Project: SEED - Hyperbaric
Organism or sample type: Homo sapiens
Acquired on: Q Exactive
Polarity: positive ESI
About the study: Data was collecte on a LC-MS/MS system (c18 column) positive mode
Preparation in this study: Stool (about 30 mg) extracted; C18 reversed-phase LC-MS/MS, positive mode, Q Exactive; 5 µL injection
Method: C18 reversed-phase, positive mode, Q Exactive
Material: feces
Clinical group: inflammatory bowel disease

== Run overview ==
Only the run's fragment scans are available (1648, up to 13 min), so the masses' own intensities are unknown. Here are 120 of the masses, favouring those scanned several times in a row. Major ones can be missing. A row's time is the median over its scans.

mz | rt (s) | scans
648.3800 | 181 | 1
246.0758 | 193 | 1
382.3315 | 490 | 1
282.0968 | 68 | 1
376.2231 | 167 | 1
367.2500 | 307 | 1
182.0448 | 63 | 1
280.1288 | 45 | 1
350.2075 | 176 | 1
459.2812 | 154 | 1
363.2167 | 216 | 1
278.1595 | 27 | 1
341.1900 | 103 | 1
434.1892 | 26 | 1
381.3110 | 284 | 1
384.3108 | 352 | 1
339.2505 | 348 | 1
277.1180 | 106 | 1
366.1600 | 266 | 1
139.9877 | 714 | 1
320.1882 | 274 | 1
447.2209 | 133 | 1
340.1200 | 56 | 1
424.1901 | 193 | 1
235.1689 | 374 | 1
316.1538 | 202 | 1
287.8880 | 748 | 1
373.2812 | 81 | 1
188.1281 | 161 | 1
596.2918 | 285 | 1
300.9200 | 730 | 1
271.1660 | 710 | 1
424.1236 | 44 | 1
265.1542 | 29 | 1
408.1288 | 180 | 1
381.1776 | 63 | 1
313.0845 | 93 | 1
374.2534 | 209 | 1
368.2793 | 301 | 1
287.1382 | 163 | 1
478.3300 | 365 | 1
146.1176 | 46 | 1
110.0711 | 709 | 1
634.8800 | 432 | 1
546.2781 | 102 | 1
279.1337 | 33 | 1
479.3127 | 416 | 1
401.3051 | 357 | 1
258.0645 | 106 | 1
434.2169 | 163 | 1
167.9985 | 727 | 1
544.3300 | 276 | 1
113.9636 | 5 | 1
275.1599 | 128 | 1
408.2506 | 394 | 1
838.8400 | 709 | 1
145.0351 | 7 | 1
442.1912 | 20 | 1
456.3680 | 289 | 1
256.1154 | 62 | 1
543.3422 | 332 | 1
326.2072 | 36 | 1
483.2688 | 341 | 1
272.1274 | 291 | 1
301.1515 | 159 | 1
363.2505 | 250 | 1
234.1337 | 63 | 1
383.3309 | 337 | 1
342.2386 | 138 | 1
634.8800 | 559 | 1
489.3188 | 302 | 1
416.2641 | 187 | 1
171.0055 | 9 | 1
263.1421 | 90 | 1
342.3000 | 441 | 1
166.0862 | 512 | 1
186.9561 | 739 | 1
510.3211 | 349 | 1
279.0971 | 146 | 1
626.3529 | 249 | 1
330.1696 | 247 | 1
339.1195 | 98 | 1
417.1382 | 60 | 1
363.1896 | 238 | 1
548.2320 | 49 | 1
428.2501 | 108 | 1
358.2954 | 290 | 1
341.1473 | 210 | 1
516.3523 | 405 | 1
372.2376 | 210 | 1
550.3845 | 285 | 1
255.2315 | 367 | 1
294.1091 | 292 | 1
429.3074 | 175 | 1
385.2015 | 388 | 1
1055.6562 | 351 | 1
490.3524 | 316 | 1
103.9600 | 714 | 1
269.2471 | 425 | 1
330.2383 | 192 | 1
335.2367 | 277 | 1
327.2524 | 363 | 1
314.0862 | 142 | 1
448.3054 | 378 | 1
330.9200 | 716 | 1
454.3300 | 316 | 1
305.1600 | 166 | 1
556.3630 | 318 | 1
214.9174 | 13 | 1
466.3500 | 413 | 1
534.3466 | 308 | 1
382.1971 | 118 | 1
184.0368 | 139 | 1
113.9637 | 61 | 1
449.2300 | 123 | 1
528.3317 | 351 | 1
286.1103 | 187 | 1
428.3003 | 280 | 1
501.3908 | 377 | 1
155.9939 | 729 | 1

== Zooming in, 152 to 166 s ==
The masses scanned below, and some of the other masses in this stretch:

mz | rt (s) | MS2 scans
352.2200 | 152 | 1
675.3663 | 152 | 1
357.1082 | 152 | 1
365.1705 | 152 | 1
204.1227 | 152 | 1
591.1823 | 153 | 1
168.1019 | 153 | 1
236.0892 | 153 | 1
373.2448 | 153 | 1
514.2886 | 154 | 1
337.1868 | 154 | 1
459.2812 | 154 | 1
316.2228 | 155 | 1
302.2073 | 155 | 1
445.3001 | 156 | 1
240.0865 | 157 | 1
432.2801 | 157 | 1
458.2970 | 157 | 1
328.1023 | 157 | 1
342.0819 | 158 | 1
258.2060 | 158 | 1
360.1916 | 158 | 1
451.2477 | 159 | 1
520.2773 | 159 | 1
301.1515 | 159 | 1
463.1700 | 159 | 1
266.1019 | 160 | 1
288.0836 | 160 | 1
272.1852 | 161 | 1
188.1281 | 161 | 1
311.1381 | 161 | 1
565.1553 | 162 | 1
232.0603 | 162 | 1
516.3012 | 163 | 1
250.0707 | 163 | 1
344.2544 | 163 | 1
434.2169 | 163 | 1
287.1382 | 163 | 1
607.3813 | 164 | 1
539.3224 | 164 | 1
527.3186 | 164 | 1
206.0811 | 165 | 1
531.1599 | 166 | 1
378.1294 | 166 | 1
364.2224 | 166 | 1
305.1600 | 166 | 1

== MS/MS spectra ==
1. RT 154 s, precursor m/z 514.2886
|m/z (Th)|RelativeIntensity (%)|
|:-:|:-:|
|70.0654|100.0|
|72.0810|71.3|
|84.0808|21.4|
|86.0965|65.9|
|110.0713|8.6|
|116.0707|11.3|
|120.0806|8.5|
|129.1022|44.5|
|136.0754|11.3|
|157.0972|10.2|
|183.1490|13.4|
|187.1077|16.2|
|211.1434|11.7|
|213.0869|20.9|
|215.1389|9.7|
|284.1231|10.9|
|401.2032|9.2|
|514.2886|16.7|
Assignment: Best ion formula, uncertain: C23H40N5O8+. (p = 0.69).
Assigned peaks: 70.0654 = C4H8N+; 72.0810 = C4H10N+; 84.0808 = C5H10N+; 86.0965 = C5H12N+; 110.0713 = C5H8N3+; 116.0707 = C5H10NO2+; 120.0806 = C8H10N+; 129.1022 = C6H13N2O+; 136.0754 = C8H10NO+; 157.0972 = C7H13N2O2+; 183.1490 = C10H19N2O+; 187.1077 = C8H15N2O3+; 211.1434 = C11H19N2O2+; 213.0869 = C9H13N2O4+; 215.1389 = C10H19N2O3+; 284.1231 = C12H18N3O5+; 401.2032 = C17H29N4O7+; 514.2886 = C23H40N5O8+ precursor

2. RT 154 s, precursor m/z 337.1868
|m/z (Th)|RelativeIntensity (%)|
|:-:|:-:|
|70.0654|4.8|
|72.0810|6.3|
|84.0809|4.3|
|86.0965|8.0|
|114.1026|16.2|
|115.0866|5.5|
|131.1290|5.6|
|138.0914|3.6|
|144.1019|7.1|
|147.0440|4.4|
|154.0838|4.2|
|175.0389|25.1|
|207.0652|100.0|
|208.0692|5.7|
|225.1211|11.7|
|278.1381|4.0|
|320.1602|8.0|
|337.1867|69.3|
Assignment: [M+H]+ of C16H24N4O4; probably Sinapoylagmatine, COc1cc(C=CC(=O)NCCCCN=C(N)N)cc(OC)c1O or a near isomer. (p = 0.88). Class: Cinnamic acids and derivatives.
Structure candidates for C16H24N4O4 [M+H]+, most likely first: Sinapoylagmatine, COc1cc(C=CC(=O)NCCCCN=C(N)N)cc(OC)c1O (0.33); none of these (0.67)
Assigned peaks: 70.0654 = C4H8N+; 72.0810 = C4H10N+; 84.0809 = C5H10N+; 86.0965 = C5H12N+; 114.1026 = C5H12N3+; 115.0866 = C5H11N2O+; 131.1290 = C5H15N4+; 144.1019 = C7H14NO2+; 147.0440 = C9H7O2+; 175.0389 = C10H7O3+; 207.0652 = C11H11O4+; 320.1602 = C16H22N3O4+ (NH3 lost); 337.1867 = C16H25N4O4+ precursor

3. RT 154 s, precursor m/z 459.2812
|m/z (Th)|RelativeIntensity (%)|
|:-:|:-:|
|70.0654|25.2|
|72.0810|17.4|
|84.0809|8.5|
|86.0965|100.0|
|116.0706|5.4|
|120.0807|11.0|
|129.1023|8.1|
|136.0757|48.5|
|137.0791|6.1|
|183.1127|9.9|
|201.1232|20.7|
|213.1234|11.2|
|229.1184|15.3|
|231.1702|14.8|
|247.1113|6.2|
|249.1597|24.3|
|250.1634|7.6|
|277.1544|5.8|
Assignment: Ion C21H39N4O7+, likely [M+H]+ of C21H38N4O7; structure open. (p = 0.95). Class: Polypeptides.
Structure candidates for C21H38N4O7 [M+H]+, most likely first: CC(C)CC(NC(=O)C(NC(=O)C(N)CCC(=O)O)C(C)C)C(=O)NC(C(=O)O)C(C)C (in silico) (0.16); none of these (0.84)
Assigned peaks: 70.0654 = C4H8N+; 72.0810 = C4H10N+; 84.0809 = C5H10N+; 86.0965 = C5H12N+; 116.0706 = C5H10NO2+; 120.0807 = C8H10N+; 129.1023 = C6H13N2O+; 136.0757 = C8H10NO+; 183.1127 = C9H15N2O2+; 201.1232 = C9H17N2O3+; 213.1234 = C10H17N2O3+; 229.1184 = C10H17N2O4+; 231.1702 = C11H23N2O3+; 247.1113 = C18H15O+; 249.1597 = C14H21N2O2+

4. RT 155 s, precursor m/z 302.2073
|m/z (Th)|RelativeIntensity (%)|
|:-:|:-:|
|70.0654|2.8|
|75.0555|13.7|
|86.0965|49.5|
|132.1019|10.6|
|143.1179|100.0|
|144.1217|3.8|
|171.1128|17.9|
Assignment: Ion C14H28N3O4+, likely [M+H]+ of C14H27N3O4; structure open. (p = 0.99).
Structure candidates for C14H27N3O4 [M+H]+, most likely first: Gly-Ile-Ile, CCC(C)C(NC(=O)C(NC(=O)CN)C(C)CC)C(=O)O (0.17); Gly-Leu-Ile, CCC(C)C(NC(=O)C(CC(C)C)NC(=O)CN)C(=O)O (0.05); Gly-Ile-Leu, CCC(C)C(NC(=O)CN)C(=O)NC(CC(C)C)C(=O)O (0.04); none of these (0.74)
Assigned peaks: 75.0555 = C2H7N2O+; 86.0965 = C5H12N+; 132.1019 = C6H14NO2+; 143.1179 = C7H15N2O+; 171.1128 = C8H15N2O2+

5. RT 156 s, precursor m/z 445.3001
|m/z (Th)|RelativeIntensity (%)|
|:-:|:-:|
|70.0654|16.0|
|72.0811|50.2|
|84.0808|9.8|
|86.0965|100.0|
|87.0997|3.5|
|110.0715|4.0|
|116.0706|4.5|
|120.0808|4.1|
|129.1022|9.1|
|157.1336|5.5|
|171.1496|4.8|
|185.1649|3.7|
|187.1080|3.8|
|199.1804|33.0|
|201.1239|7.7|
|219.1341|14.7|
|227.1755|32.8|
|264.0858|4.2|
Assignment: Ion C21H41N4O6+, likely [M+H]+ of C21H40N4O6; structure open. (p = 0.97).
Assigned peaks: 70.0654 = C4H8N+; 72.0811 = C4H10N+; 84.0808 = C5H10N+; 86.0965 = C5H12N+; 116.0706 = C5H10NO2+; 120.0808 = C8H10N+; 129.1022 = C6H13N2O+; 157.1336 = C8H17N2O+; 171.1496 = C9H19N2O+; 199.1804 = C11H23N2O+; 201.1239 = C9H17N2O3+; 219.1341 = C9H19N2O4+; 227.1755 = C12H23N2O2+

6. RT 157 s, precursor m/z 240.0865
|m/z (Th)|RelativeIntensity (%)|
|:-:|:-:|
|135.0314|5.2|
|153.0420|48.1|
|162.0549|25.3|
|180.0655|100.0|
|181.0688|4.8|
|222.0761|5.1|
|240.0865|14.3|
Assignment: Ion C11H14NO5+, likely [M+H]+ of C11H13NO5; structure open. (p = 1.00). Class: Carboxylic acids and derivatives.
Structure candidates for C11H13NO5 [M+H]+, most likely first: COC(=O)C(C)Nc1cc(C(=O)O)ccc1O (in silico) (0.20); none of these (0.80)
Assigned peaks: 153.0420 = C7H7NO3+•; 162.0549 = C9H8NO2+ (C2H6O3 lost); 180.0655 = C9H10NO3+ (C2H4O2 lost); 222.0761 = C11H12NO4+ (H2O lost); 240.0865 = C11H14NO5+ precursor

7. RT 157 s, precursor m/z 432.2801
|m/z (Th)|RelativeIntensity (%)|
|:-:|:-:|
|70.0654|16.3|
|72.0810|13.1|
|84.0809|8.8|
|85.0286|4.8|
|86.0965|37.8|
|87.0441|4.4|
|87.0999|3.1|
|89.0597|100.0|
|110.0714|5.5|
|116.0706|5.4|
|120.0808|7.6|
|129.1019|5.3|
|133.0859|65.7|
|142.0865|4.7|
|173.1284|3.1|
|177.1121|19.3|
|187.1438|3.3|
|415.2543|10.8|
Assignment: Composition C18H42NO10+; not identified further. (p = 1.00). Class: Organooxygen compounds.
Assigned peaks: 85.0286 = C4H5O2+; 87.0441 = C4H7O2+; 89.0597 = C4H9O2+; 133.0859 = C6H13O3+; 177.1121 = C8H17O4+; 415.2543 = C18H39O10+ (NH3 lost)

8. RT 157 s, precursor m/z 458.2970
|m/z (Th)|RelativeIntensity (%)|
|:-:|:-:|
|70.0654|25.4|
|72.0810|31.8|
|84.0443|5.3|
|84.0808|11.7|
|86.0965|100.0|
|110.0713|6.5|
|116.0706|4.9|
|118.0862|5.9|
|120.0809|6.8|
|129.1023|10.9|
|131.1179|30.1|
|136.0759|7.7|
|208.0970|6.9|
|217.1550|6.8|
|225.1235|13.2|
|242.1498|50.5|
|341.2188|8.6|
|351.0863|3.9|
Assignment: Ion C21H40N5O6+, likely [M+H]+ of C21H39N5O6; structure open. (p = 0.98).
Structure candidates for C21H39N5O6 [M+H]+, most likely first: CCC(C)C(N)C(=O)NC(CCC(N)=O)C(=O)NC(C(=O)NC(C(=O)O)C(C)C)C(C)C (in silico) (0.06); CC(C)CC(N)C(=O)NC(CCC(N)=O)C(=O)NC(C(=O)NC(C(=O)O)C(C)C)C(C)C (in silico) (0.04); none of these (0.90)
Assigned peaks: 70.0654 = C4H8N+; 72.0810 = C4H10N+; 84.0443 = C4H6NO+; 84.0808 = C5H10N+; 86.0965 = C5H12N+; 110.0713 = C5H8N3+; 116.0706 = C5H10NO2+; 118.0862 = C5H12NO2+; 120.0809 = C8H10N+; 129.1023 = C6H13N2O+; 131.1179 = C6H15N2O+; 136.0759 = C8H10NO+; 208.0970 = C11H14NO3+; 217.1550 = C10H21N2O3+; 225.1235 = C11H17N2O3+; 242.1498 = C11H20N3O3+; 341.2188 = C16H29N4O4+

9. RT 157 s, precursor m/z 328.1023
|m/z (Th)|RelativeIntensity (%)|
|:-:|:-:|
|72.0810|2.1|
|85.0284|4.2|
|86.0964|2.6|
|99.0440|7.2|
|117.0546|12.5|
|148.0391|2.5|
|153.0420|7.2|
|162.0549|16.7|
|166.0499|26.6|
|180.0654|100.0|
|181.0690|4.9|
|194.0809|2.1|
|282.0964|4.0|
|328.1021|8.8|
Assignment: Best ion formula, uncertain: C14H18NO8+. This spectrum alone may not be enough to confirm it. (p = 0.70).
Assigned peaks: 85.0284 = C4H5O2+; 99.0440 = C5H7O2+; 117.0546 = C5H9O3+; 162.0549 = C9H8NO2+; 166.0499 = C8H8NO3+; 180.0654 = C9H10NO3+; 282.0964 = C13H16NO6+ (CH2O2 lost); 328.1021 = C14H18NO8+ precursor

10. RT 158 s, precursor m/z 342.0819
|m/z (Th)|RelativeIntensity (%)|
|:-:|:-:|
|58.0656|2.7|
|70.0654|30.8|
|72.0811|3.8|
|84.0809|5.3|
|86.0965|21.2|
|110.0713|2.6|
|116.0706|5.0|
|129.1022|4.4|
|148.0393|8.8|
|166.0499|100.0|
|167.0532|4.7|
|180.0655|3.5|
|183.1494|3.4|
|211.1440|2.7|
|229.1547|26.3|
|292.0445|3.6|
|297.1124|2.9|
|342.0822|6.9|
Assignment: Best ion formula, uncertain: C14H16NO9+. (p = 0.53).
Assigned peaks: 70.0654 = C4H8N+; 84.0809 = C5H10N+; 116.0706 = C5H10NO2+; 148.0393 = C8H6NO2+; 166.0499 = C8H8NO3+; 342.0822 = C14H16NO9+ precursor

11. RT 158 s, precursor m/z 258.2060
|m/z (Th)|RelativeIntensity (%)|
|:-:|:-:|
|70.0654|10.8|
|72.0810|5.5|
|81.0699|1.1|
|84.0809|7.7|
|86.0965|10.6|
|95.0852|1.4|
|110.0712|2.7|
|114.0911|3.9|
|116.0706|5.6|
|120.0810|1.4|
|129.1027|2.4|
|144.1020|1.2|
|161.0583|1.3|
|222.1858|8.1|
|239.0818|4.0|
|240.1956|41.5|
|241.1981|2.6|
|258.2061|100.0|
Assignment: Ion C14H28NO3+, likely [M+H]+ of C14H27NO3; structure open. (p = 0.84).
Structure candidates for C14H27NO3 [M+H]+, most likely first: CC1NC(CCCCCCCC(=O)O)CCC1O (0.15); none of these (0.85)
Assigned peaks: 70.0654 = C4H8N+; 72.0810 = C4H10N+; 84.0809 = C5H10N+; 86.0965 = C5H12N+; 114.0911 = C6H12NO+; 116.0706 = C5H10NO2+; 222.1858 = C14H24NO+ (2 H2O lost); 240.1956 = C14H26NO2+ (H2O lost); 258.2061 = C14H28NO3+ precursor

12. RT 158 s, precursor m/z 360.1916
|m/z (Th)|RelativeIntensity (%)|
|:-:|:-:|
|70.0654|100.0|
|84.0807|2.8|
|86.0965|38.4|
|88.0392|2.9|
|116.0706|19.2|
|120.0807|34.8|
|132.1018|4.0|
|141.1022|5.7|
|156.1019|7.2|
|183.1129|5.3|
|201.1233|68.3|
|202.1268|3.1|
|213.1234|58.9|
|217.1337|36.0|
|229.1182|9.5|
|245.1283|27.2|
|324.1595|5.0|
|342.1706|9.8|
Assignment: [M+H]+ of C19H25N3O4; probably Phe-Pro-Pro, NC(Cc1ccccc1)C(=O)N1CCCC1C(=O)N1CCCC1C(=O)O or a near isomer. (p = 0.71).
Assigned peaks: 70.0654 = C4H8N+; 86.0965 = C5H12N+; 116.0706 = C5H10NO2+; 120.0807 = C8H10N+; 132.1018 = C6H14NO2+; 141.1022 = C7H13N2O+; 156.1019 = C8H14NO2+; 183.1129 = C9H15N2O2+; 201.1233 = C9H17N2O3+; 213.1234 = C10H17N2O3+; 217.1337 = C13H17N2O+; 229.1182 = C10H17N2O4+; 245.1283 = C14H17N2O2+

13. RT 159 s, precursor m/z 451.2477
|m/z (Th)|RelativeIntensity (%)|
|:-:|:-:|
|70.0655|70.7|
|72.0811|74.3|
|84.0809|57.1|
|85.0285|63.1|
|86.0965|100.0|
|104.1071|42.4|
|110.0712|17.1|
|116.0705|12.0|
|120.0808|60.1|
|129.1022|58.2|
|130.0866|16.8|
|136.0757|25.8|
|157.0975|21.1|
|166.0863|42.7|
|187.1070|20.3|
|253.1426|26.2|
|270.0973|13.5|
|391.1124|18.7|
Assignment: Formula candidates: C21H35N6O3S+ 0.11. Small ions: 157.0975 C7H13N2O2+, 136.0757 C8H10NO+, 130.0866 C6H12NO2+, 129.1022 C6H13N2O+, 120.0808 C8H10N+, 116.0705 C5H10NO2+, 110.0712 C5H8N3+, 104.1071 C5H14NO+, 86.0965 C5H12N+, 85.0285 C4H5O2+, 84.0809 C5H10N+, 72.0811 C4H10N+, 70.0655 C4H8N+.

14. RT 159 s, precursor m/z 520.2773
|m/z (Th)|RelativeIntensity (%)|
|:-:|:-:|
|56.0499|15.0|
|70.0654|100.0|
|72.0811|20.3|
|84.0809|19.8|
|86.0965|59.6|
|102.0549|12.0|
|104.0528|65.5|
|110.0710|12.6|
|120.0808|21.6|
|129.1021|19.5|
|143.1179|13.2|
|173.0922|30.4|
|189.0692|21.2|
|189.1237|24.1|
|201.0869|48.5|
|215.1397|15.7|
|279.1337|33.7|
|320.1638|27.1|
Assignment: Ion C25H38N5O7+, likely [M+H]+ of C25H37N5O7; structure open. (p = 0.86). Class: Polypeptides. This scan alone may not settle the call.
Structure candidates for C25H37N5O7 [M+H]+, most likely first: CC(N)C(=O)NC(C(=O)NC(Cc1ccccc1)C(=O)N1CCCC1C(=O)NC(CO)C(=O)O)C(C)C (in silico) (0.11); none of these (0.89)
Assigned peaks: 56.0499 = C3H6N+; 70.0654 = C4H8N+; 72.0811 = C4H10N+; 84.0809 = C5H10N+; 86.0965 = C5H12N+; 102.0549 = C4H8NO2+; 110.0710 = C5H8N3+; 120.0808 = C8H10N+; 129.1021 = C6H13N2O+; 143.1179 = C7H15N2O+; 173.0922 = C7H13N2O3+; 189.0692 = C15H9+; 189.1237 = C8H17N2O3+; 201.0869 = C8H13N2O4+; 215.1397 = C10H19N2O3+; 279.1337 = C14H19N2O4+

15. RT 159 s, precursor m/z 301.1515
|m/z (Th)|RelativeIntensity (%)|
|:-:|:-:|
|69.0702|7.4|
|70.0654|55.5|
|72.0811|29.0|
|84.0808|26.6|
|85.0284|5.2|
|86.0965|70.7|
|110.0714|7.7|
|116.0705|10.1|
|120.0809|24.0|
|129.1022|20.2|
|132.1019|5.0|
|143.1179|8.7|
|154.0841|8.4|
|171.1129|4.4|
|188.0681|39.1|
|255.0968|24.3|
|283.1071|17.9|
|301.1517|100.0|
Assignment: Ion C15H22N2NaO3+, likely [M+Na]+ of C15H22N2O3; structure open. (p = 0.80).
Structure candidates for C15H22N2O3 [M+Na]+, most likely first: H-Leu-Phe-OH, CC(C)CC(N)C(=O)NC(Cc1ccccc1)C(=O)O (0.06); H-Ile-Phe, CCC(C)C(N)C(=O)NC(Cc1ccccc1)C(=O)O (0.05); Phenylalanylisoleucine, CCC(C)C(NC(=O)C(N)Cc1ccccc1)C(=O)O (0.05); H-Phe-Leu-OH, CC(C)CC(NC(=O)C(N)Cc1ccccc1)C(=O)O (0.03); none of these (0.81)
Assigned peaks: 69.0702 = C5H9+; 70.0654 = C4H8N+; 72.0811 = C4H10N+; 84.0808 = C5H10N+; 85.0284 = C4H5O2+; 86.0965 = C5H12N+; 116.0705 = C5H10NO2+; 120.0809 = C8H10N+; 129.1022 = C6H13N2O+; 132.1019 = C6H14NO2+; 143.1179 = C7H15N2O+; 154.0841 = C6H13NNaO2+; 171.1129 = C8H15N2O2+; 188.0681 = C9H11NNaO2+; 301.1517 = C15H22N2NaO3+ precursor

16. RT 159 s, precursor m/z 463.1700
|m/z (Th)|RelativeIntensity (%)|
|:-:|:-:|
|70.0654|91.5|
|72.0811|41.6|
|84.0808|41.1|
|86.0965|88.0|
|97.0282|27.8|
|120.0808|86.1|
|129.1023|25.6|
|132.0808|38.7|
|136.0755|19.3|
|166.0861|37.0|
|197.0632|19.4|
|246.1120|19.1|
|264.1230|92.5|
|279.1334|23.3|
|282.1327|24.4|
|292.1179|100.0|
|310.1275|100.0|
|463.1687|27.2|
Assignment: Formula candidates: C22H27N2O9+ 0.78. If right, neutral C22H26N2O9, [M+H]+. Assuming C22H27N2O9+: fragments: 310.1275 C15H20NO6+, 292.1179 C15H18NO5+, 282.1327 C14H20NO5+, 279.1334 C14H19N2O4+, 264.1230 C14H18NO4+, 246.1120 C14H16NO3+, 166.0861 C9H12NO2+, 136.0755 C8H10NO+, 132.0808 C9H10N+, 129.1023 C6H13N2O+, 120.0808 C8H10N+, 97.0282 C5H5O2+, 86.0965 C5H12N+, 84.0808 C5H10N+, 72.0811 C4H10N+, 70.0654 C4H8N+.

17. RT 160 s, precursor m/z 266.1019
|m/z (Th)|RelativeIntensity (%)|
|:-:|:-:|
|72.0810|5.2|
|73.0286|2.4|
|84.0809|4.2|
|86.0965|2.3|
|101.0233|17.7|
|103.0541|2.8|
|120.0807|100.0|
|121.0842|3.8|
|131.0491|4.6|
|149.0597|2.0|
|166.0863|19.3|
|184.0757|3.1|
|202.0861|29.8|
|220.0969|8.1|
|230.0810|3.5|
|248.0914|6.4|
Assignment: Likely N-succinyl-phenylalanine, O=C(O)CCC(=O)NC(Cc1ccccc1)C(=O)O (C13H15NO5, [M+H]+). (p = 0.74). Class: Carboxylic acids and derivatives.
Structure candidates for C13H15NO5 [M+H]+, most likely first: N-succinyl-phenylalanine, O=C(O)CCC(=O)NC(Cc1ccccc1)C(=O)O (0.74); none of these (0.26)
Assigned peaks: 72.0810 = C4H10N+; 84.0809 = C5H10N+; 101.0233 = C4H5O3+ (*C(=O)CCC(=O)O); 120.0807 = C8H10N+ phenylalanine immonium; 131.0491 = C9H7O+; 166.0863 = C9H12NO2+ (*NC(Cc1ccccc1)C(=O)O); 202.0861 = C12H12NO2+ (CH2O2 + H2O lost); 220.0969 = C12H14NO3+ (CH2O2 lost); 248.0914 = C13H14NO4+ (H2O lost)

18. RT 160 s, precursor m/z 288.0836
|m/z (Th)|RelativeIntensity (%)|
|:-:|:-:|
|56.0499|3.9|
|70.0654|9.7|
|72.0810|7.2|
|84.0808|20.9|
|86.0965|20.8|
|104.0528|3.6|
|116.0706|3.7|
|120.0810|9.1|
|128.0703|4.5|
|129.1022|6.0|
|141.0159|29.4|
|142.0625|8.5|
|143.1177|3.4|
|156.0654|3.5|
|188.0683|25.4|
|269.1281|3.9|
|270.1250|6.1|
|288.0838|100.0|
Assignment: Appears at about the same time as scan 17, and the two masses fit one molecule, C13H15NO5, as [M+H]+ there and [M+Na]+ here. [M+Na]+ of C13H15NO5; best candidate, uncertain: N-succinyl-phenylalanine, O=C(O)CCC(=O)NC(Cc1ccccc1)C(=O)O. (p = 0.70). Class: Carboxylic acids and derivatives. Another ion of the same compound would help confirm this.
Assigned peaks: 56.0499 = C3H6N+; 70.0654 = C4H8N+; 72.0810 = C4H10N+; 84.0808 = C5H10N+; 86.0965 = C5H12N+; 116.0706 = C5H10NO2+; 120.0810 = C8H10N+; 128.0703 = C6H10NO2+; 141.0159 = C4H6NaO4+; 142.0625 = C8H9NNa+; 156.0654 = C7H10NO3+; 188.0683 = C9H11NNaO2+; 288.0838 = C13H15NNaO5+ precursor

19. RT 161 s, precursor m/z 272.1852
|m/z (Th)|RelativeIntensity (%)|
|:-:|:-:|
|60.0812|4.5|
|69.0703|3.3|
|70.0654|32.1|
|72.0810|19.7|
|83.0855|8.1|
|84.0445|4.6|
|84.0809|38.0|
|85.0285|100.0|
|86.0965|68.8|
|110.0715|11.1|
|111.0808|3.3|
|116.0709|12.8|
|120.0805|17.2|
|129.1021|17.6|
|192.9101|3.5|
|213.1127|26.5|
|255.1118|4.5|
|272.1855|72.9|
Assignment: acylcarnitine; CAR 7:1; C14H25NO4; [M+H]+. The chain is known only by its carbons and double bonds.
Assigned peaks: 60.0812 = C3H10N+; 70.0654 = C4H8N+; 72.0810 = C4H10N+; 83.0855 = C6H11+; 84.0445 = C4H6NO+; 84.0809 = C5H10N+; 85.0285 = C4H5O2+; 86.0965 = C5H12N+; 116.0709 = C5H10NO2+; 120.0805 = C8H10N+; 213.1127 = C11H17O4+ (C3H9N lost); 272.1855 = C14H26NO4+ precursor

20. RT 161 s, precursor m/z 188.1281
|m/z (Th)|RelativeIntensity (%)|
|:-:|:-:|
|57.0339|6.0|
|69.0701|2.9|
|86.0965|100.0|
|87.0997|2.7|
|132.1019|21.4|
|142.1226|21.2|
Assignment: Ion C9H18NO3+, likely [M+H]+ of C9H17NO3; structure open. (p = 0.98). Class: Carboxylic acids and derivatives.
Structure candidates for C9H17NO3 [M+H]+, most likely first: 4-methyl-2-(propanoylamino)pentanoic acid, CCC(=O)NC(CC(C)C)C(=O)O (0.22); none of these (0.78)
Assigned peaks: 57.0339 = C3H5O+; 86.0965 = C5H12N+; 132.1019 = C6H14NO2+ (C3H4O lost); 142.1226 = C8H16NO+ (CH2O2 lost)

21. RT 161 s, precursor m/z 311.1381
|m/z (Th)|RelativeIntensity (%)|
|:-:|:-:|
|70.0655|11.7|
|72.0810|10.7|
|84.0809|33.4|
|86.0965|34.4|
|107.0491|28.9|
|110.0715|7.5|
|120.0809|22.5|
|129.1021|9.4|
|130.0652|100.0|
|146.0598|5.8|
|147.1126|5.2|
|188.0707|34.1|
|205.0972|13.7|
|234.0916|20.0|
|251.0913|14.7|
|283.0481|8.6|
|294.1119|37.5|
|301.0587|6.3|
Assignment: [M+H]+ of C18H18N2O3; a weak lead is O=C(O)C(Cc1c[nH]c2ccccc12)NCc1ccc(O)cc1 or something close to it. (p = 0.51).
Structure candidates for C18H18N2O3 [M+H]+, most likely first: O=C(O)C(Cc1c[nH]c2ccccc12)NCc1ccc(O)cc1 (0.30); none of these (0.70)
Assigned peaks: 70.0655 = C4H8N+; 72.0810 = C4H10N+; 84.0809 = C5H10N+; 86.0965 = C5H12N+; 107.0491 = C7H7O+; 120.0809 = C8H10N+; 129.1021 = C6H13N2O+; 130.0652 = C9H8N+; 146.0598 = C9H8NO+; 188.0707 = C11H10NO2+; 205.0972 = C11H13N2O2+; 234.0916 = C16H12NO+ (C2H7NO2 lost); 294.1119 = C18H16NO3+ (NH3 lost)

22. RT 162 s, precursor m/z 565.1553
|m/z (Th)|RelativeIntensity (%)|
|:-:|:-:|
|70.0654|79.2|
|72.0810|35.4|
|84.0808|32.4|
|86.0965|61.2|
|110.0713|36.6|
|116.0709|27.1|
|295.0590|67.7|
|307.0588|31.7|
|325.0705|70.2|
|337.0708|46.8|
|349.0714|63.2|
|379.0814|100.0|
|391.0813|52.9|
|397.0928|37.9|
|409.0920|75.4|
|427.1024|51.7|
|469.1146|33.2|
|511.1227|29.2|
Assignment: Neutral losses: 3 H2O to 511.1227. Small ions: 116.0709 C5H10NO2+, 110.0713 C5H8N3+, 86.0965 C5H12N+, 84.0808 C5H10N+, 72.0810 C4H10N+, 70.0654 C4H8N+.

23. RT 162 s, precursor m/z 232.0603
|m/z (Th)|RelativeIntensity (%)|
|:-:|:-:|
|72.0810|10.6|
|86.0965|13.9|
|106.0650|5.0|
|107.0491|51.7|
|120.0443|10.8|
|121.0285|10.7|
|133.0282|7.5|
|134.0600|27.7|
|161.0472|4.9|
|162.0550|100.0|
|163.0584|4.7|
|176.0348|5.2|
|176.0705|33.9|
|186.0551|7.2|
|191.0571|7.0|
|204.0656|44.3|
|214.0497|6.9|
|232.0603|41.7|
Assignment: Composition C12H10NO4+; not identified further. (p = 0.98).
Assigned peaks: 107.0491 = C7H7O+; 120.0443 = C7H6NO+; 121.0285 = C7H5O2+; 133.0282 = C8H5O2+ (C4H5NO2 lost); 134.0600 = C8H8NO+ (C4H2O3 lost); 162.0550 = C9H8NO2+ (C3H2O2 lost); 176.0348 = C9H6NO3+ (C3H4O lost); 176.0705 = C10H10NO2+ (C2O2 lost); 186.0551 = C11H8NO2+ (CH2O2 lost); 204.0656 = C11H10NO3+ (CO lost); 214.0497 = C12H8NO3+ (H2O lost); 232.0603 = C12H10NO4+ precursor

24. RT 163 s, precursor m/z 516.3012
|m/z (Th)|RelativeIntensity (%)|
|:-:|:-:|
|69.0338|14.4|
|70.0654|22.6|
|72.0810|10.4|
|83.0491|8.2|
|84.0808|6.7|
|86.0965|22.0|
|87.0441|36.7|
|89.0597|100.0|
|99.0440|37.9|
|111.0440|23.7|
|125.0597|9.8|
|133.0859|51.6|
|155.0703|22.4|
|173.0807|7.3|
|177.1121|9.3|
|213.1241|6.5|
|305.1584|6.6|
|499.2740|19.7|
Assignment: Best ion formula, uncertain: C22H46NO12+. (p = 0.69).
Assigned peaks: 69.0338 = C4H5O+; 83.0491 = C5H7O+; 87.0441 = C4H7O2+; 89.0597 = C4H9O2+; 99.0440 = C5H7O2+; 111.0440 = C6H7O2+; 125.0597 = C7H9O2+; 133.0859 = C6H13O3+; 155.0703 = C8H11O3+; 173.0807 = C8H13O4+; 177.1121 = C8H17O4+; 499.2740 = C22H43O12+ (NH3 lost)

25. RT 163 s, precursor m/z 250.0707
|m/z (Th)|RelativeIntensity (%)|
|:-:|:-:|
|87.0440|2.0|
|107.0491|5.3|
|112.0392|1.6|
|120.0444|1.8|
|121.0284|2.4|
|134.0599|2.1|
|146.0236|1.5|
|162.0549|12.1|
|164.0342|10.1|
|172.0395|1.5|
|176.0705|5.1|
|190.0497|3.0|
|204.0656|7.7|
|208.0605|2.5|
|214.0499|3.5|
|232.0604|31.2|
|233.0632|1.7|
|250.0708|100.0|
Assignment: Ion C12H12NO5+, likely [M+H]+ of C12H11NO5; structure open. (p = 0.86).
Assigned peaks: 87.0440 = C4H7O2+; 107.0491 = C7H7O+; 112.0392 = C5H6NO2+; 120.0444 = C7H6NO+; 121.0284 = C7H5O2+; 134.0599 = C8H8NO+; 162.0549 = C9H8NO2+ (C3H4O3 lost); 164.0342 = C8H6NO3+ (C4H6O2 lost); 172.0395 = C10H6NO2+ (C2H6O3 lost); 176.0705 = C10H10NO2+ (C2H2O3 lost); 190.0497 = C10H8NO3+ (C2H4O2 lost); 204.0656 = C11H10NO3+ (CH2O2 lost); 208.0605 = C10H10NO4+ (C2H2O lost); 214.0499 = C12H8NO3+ (2 H2O lost); 232.0604 = C12H10NO4+ (H2O lost); 250.0708 = C12H12NO5+ precursor

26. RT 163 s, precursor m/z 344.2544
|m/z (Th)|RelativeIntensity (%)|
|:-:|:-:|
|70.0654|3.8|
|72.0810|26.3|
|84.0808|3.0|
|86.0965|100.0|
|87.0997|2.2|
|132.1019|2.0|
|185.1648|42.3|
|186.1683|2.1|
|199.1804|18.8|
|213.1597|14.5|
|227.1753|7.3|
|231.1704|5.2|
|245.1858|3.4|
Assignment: [M+H]+ of C17H33N3O4; a weak lead is Val-Leu-Ile, CCC(C)C(NC(=O)C(CC(C)C)NC(=O)C(N)C(C)C)C(=O)O or something close to it. (p = 0.51).
Assigned peaks: 72.0810 = C4H10N+; 86.0965 = C5H12N+; 185.1648 = C10H21N2O+; 199.1804 = C11H23N2O+; 213.1597 = C11H21N2O2+; 227.1753 = C12H23N2O2+; 231.1704 = C11H23N2O3+

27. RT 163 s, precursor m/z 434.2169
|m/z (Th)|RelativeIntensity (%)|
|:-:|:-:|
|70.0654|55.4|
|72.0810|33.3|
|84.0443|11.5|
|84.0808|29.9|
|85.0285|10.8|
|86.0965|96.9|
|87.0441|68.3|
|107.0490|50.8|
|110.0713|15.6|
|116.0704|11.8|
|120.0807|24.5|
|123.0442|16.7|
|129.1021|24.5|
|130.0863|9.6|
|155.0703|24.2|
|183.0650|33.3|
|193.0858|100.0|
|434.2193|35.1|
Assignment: Best ion formula, uncertain: C23H32NO7+. (p = 0.50).
Assigned peaks: 70.0654 = C4H8N+; 72.0810 = C4H10N+; 84.0443 = C4H6NO+; 84.0808 = C5H10N+; 85.0285 = C4H5O2+; 86.0965 = C5H12N+; 87.0441 = C4H7O2+; 107.0490 = C7H7O+; 116.0704 = C5H10NO2+; 120.0807 = C8H10N+; 123.0442 = C7H7O2+; 130.0863 = C6H12NO2+; 155.0703 = C8H11O3+; 183.0650 = C9H11O4+; 193.0858 = C11H13O3+; 434.2193 = C23H32NO7+ precursor

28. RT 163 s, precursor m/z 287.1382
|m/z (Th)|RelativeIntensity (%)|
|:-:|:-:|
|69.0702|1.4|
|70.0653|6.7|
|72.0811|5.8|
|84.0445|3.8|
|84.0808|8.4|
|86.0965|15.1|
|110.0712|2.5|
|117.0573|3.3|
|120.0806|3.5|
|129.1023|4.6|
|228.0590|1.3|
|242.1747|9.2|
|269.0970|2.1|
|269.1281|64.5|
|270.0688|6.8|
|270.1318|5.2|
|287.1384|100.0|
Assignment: Best ion formula, uncertain: C16H19N2O3+. (p = 0.84).
Structure candidates for C16H18N2O3 [M+H]+, most likely first: Pilosine, Cn1cncc1CC1COC(=O)C1C(O)c1ccccc1 (0.10); none of these (0.90)
Assigned peaks: 70.0653 = C4H8N+; 72.0811 = C4H10N+; 84.0445 = C4H6NO+; 84.0808 = C5H10N+; 86.0965 = C5H12N+; 120.0806 = C8H10N+; 129.1023 = C6H13N2O+; 269.1281 = C16H17N2O2+ (H2O lost); 287.1384 = C16H19N2O3+ precursor

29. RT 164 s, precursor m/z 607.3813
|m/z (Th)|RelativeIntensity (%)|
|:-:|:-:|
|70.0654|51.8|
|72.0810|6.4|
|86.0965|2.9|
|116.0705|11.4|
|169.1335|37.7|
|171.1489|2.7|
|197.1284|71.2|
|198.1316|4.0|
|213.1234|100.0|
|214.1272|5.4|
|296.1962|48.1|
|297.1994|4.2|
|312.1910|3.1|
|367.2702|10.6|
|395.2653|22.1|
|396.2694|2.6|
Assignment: [M+H]+ of C30H50N6O7; a weak lead is CC(C)C(NC(=O)C1CCCN1)C(=O)NC(C(=O)NC(C(=O)N1CCCC1C(=O)N1CCCC1C(=O)O)C(C)C)C(C)C or something close to it. (p = 0.62).
Assigned peaks: 70.0654 = C4H8N+; 72.0810 = C4H10N+; 116.0705 = C5H10NO2+; 169.1335 = C9H17N2O+; 197.1284 = C10H17N2O2+; 213.1234 = C10H17N2O3+; 296.1962 = C15H26N3O3+; 395.2653 = C20H35N4O4+

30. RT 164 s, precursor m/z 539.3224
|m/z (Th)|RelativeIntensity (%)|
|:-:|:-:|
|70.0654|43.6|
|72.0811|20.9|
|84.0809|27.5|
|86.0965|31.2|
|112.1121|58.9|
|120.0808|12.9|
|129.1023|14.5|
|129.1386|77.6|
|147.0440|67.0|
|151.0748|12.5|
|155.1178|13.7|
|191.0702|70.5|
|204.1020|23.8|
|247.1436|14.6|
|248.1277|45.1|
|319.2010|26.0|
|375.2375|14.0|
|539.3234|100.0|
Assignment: Ion C30H43N4O5+, likely [M+H]+ of C30H42N4O5; structure open. (p = 0.92).
Assigned peaks: 70.0654 = C4H8N+; 72.0811 = C4H10N+; 84.0809 = C5H10N+; 86.0965 = C5H12N+; 112.1121 = C7H14N+; 120.0808 = C8H10N+; 129.1023 = C6H13N2O+; 129.1386 = C7H17N2+; 147.0440 = C9H7O2+; 151.0748 = C9H11O2+; 155.1178 = C8H15N2O+; 191.0702 = C11H11O3+; 204.1020 = C12H14NO2+; 247.1436 = C14H19N2O2+; 248.1277 = C14H18NO3+; 319.2010 = C18H27N2O3+; 375.2375 = C20H31N4O3+; 539.3234 = C30H43N4O5+ precursor

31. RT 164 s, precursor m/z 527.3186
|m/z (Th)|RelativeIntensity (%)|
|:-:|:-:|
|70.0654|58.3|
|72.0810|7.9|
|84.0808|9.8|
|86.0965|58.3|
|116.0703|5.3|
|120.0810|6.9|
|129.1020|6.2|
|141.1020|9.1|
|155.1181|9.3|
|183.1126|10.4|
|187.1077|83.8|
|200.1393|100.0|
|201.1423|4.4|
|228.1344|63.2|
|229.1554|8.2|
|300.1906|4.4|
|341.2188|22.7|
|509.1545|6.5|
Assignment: Ion C24H43N6O7+, likely [M+H]+ of C24H42N6O7; structure open. (p = 0.94). Class: Polypeptides.
Assigned peaks: 70.0654 = C4H8N+; 72.0810 = C4H10N+; 84.0808 = C5H10N+; 86.0965 = C5H12N+; 116.0703 = C5H10NO2+; 120.0810 = C8H10N+; 129.1020 = C6H13N2O+; 141.1020 = C7H13N2O+; 155.1181 = C8H15N2O+; 183.1126 = C9H15N2O2+; 187.1077 = C8H15N2O3+; 200.1393 = C9H18N3O2+; 228.1344 = C10H18N3O3+; 229.1554 = C11H21N2O3+; 341.2188 = C16H29N4O4+

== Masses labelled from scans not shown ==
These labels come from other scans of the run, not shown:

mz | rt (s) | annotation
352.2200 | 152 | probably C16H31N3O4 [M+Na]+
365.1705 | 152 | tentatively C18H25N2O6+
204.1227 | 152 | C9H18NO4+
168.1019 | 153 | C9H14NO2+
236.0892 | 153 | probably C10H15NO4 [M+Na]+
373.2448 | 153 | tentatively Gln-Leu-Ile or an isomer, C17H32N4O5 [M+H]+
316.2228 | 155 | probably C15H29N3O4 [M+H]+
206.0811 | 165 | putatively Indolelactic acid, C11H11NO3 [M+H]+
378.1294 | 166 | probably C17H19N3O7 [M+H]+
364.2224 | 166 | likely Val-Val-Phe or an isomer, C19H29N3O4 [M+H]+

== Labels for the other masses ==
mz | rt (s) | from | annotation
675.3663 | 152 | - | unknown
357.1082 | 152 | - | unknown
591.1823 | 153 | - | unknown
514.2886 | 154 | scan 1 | tentatively C23H40N5O8+
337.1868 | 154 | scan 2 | likely Sinapoylagmatine or an isomer, C16H24N4O4 [M+H]+
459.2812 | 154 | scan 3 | probably C21H38N4O7 [M+H]+
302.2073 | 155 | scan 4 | probably C14H27N3O4 [M+H]+
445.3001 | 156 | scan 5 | probably C21H40N4O6 [M+H]+
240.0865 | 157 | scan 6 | probably C11H13NO5 [M+H]+
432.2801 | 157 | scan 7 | C18H42NO10+
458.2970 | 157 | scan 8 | probably C21H39N5O6 [M+H]+
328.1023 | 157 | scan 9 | tentatively C14H18NO8+
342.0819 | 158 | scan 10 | tentatively C14H16NO9+
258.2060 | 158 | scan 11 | probably C14H27NO3 [M+H]+
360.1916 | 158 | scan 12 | likely Phe-Pro-Pro or an isomer, C19H25N3O4 [M+H]+
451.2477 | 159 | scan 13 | unknown
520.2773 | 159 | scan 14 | probably C25H37N5O7 [M+H]+
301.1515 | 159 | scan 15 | probably C15H22N2O3 [M+Na]+
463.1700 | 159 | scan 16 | unknown
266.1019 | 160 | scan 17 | likely N-succinyl-phenylalanine, C13H15NO5 [M+H]+
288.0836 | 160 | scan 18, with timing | probably [M+Na]+ of the molecule that gives 266.1019 (likely N-succinyl-phenylalanine)
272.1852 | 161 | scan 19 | CAR 7:1, C14H25NO4 [M+H]+
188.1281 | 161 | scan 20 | probably C9H17NO3 [M+H]+
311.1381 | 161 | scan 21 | tentatively O=C(O)C(Cc1c[nH]c2ccccc12)NCc1ccc(O)cc1 or an isomer, C18H18N2O3 [M+H]+
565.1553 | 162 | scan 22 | unknown
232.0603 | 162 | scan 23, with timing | probably [M+H-H2O]+ of the molecule that gives 250.0707 (C12H11NO5)
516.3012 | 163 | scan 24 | tentatively C22H46NO12+, in a PEG-type series, so probably a contaminant
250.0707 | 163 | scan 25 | probably C12H11NO5 [M+H]+
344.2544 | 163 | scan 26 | tentatively Val-Leu-Ile or an isomer, C17H33N3O4 [M+H]+
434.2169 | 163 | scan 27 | tentatively C23H32NO7+
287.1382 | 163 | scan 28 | tentatively C16H19N2O3+
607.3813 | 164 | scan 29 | tentatively CC(C)C(NC(=O)C1CCCN1)C(=O)NC(C(=O)NC(C(=O)N1CCCC1C(=O)N1CCCC1C(=O)O)C(C)C)C(C)C or an isomer, C30H50N6O7 [M+H]+
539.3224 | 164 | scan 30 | probably C30H42N4O5 [M+H]+
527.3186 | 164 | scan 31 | probably C24H42N6O7 [M+H]+
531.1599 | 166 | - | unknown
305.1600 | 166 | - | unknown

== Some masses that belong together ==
- At 160 s, 2 masses probably come from one molecule, likely N-succinyl-phenylalanine (C13H15NO5): 266.1019 [M+H]+ and 288.0836 [M+Na]+.
- At 163 s, 2 masses probably come from one molecule, C12H11NO5: 250.0707 [M+H]+ and 232.0603 [M+H-H2O]+.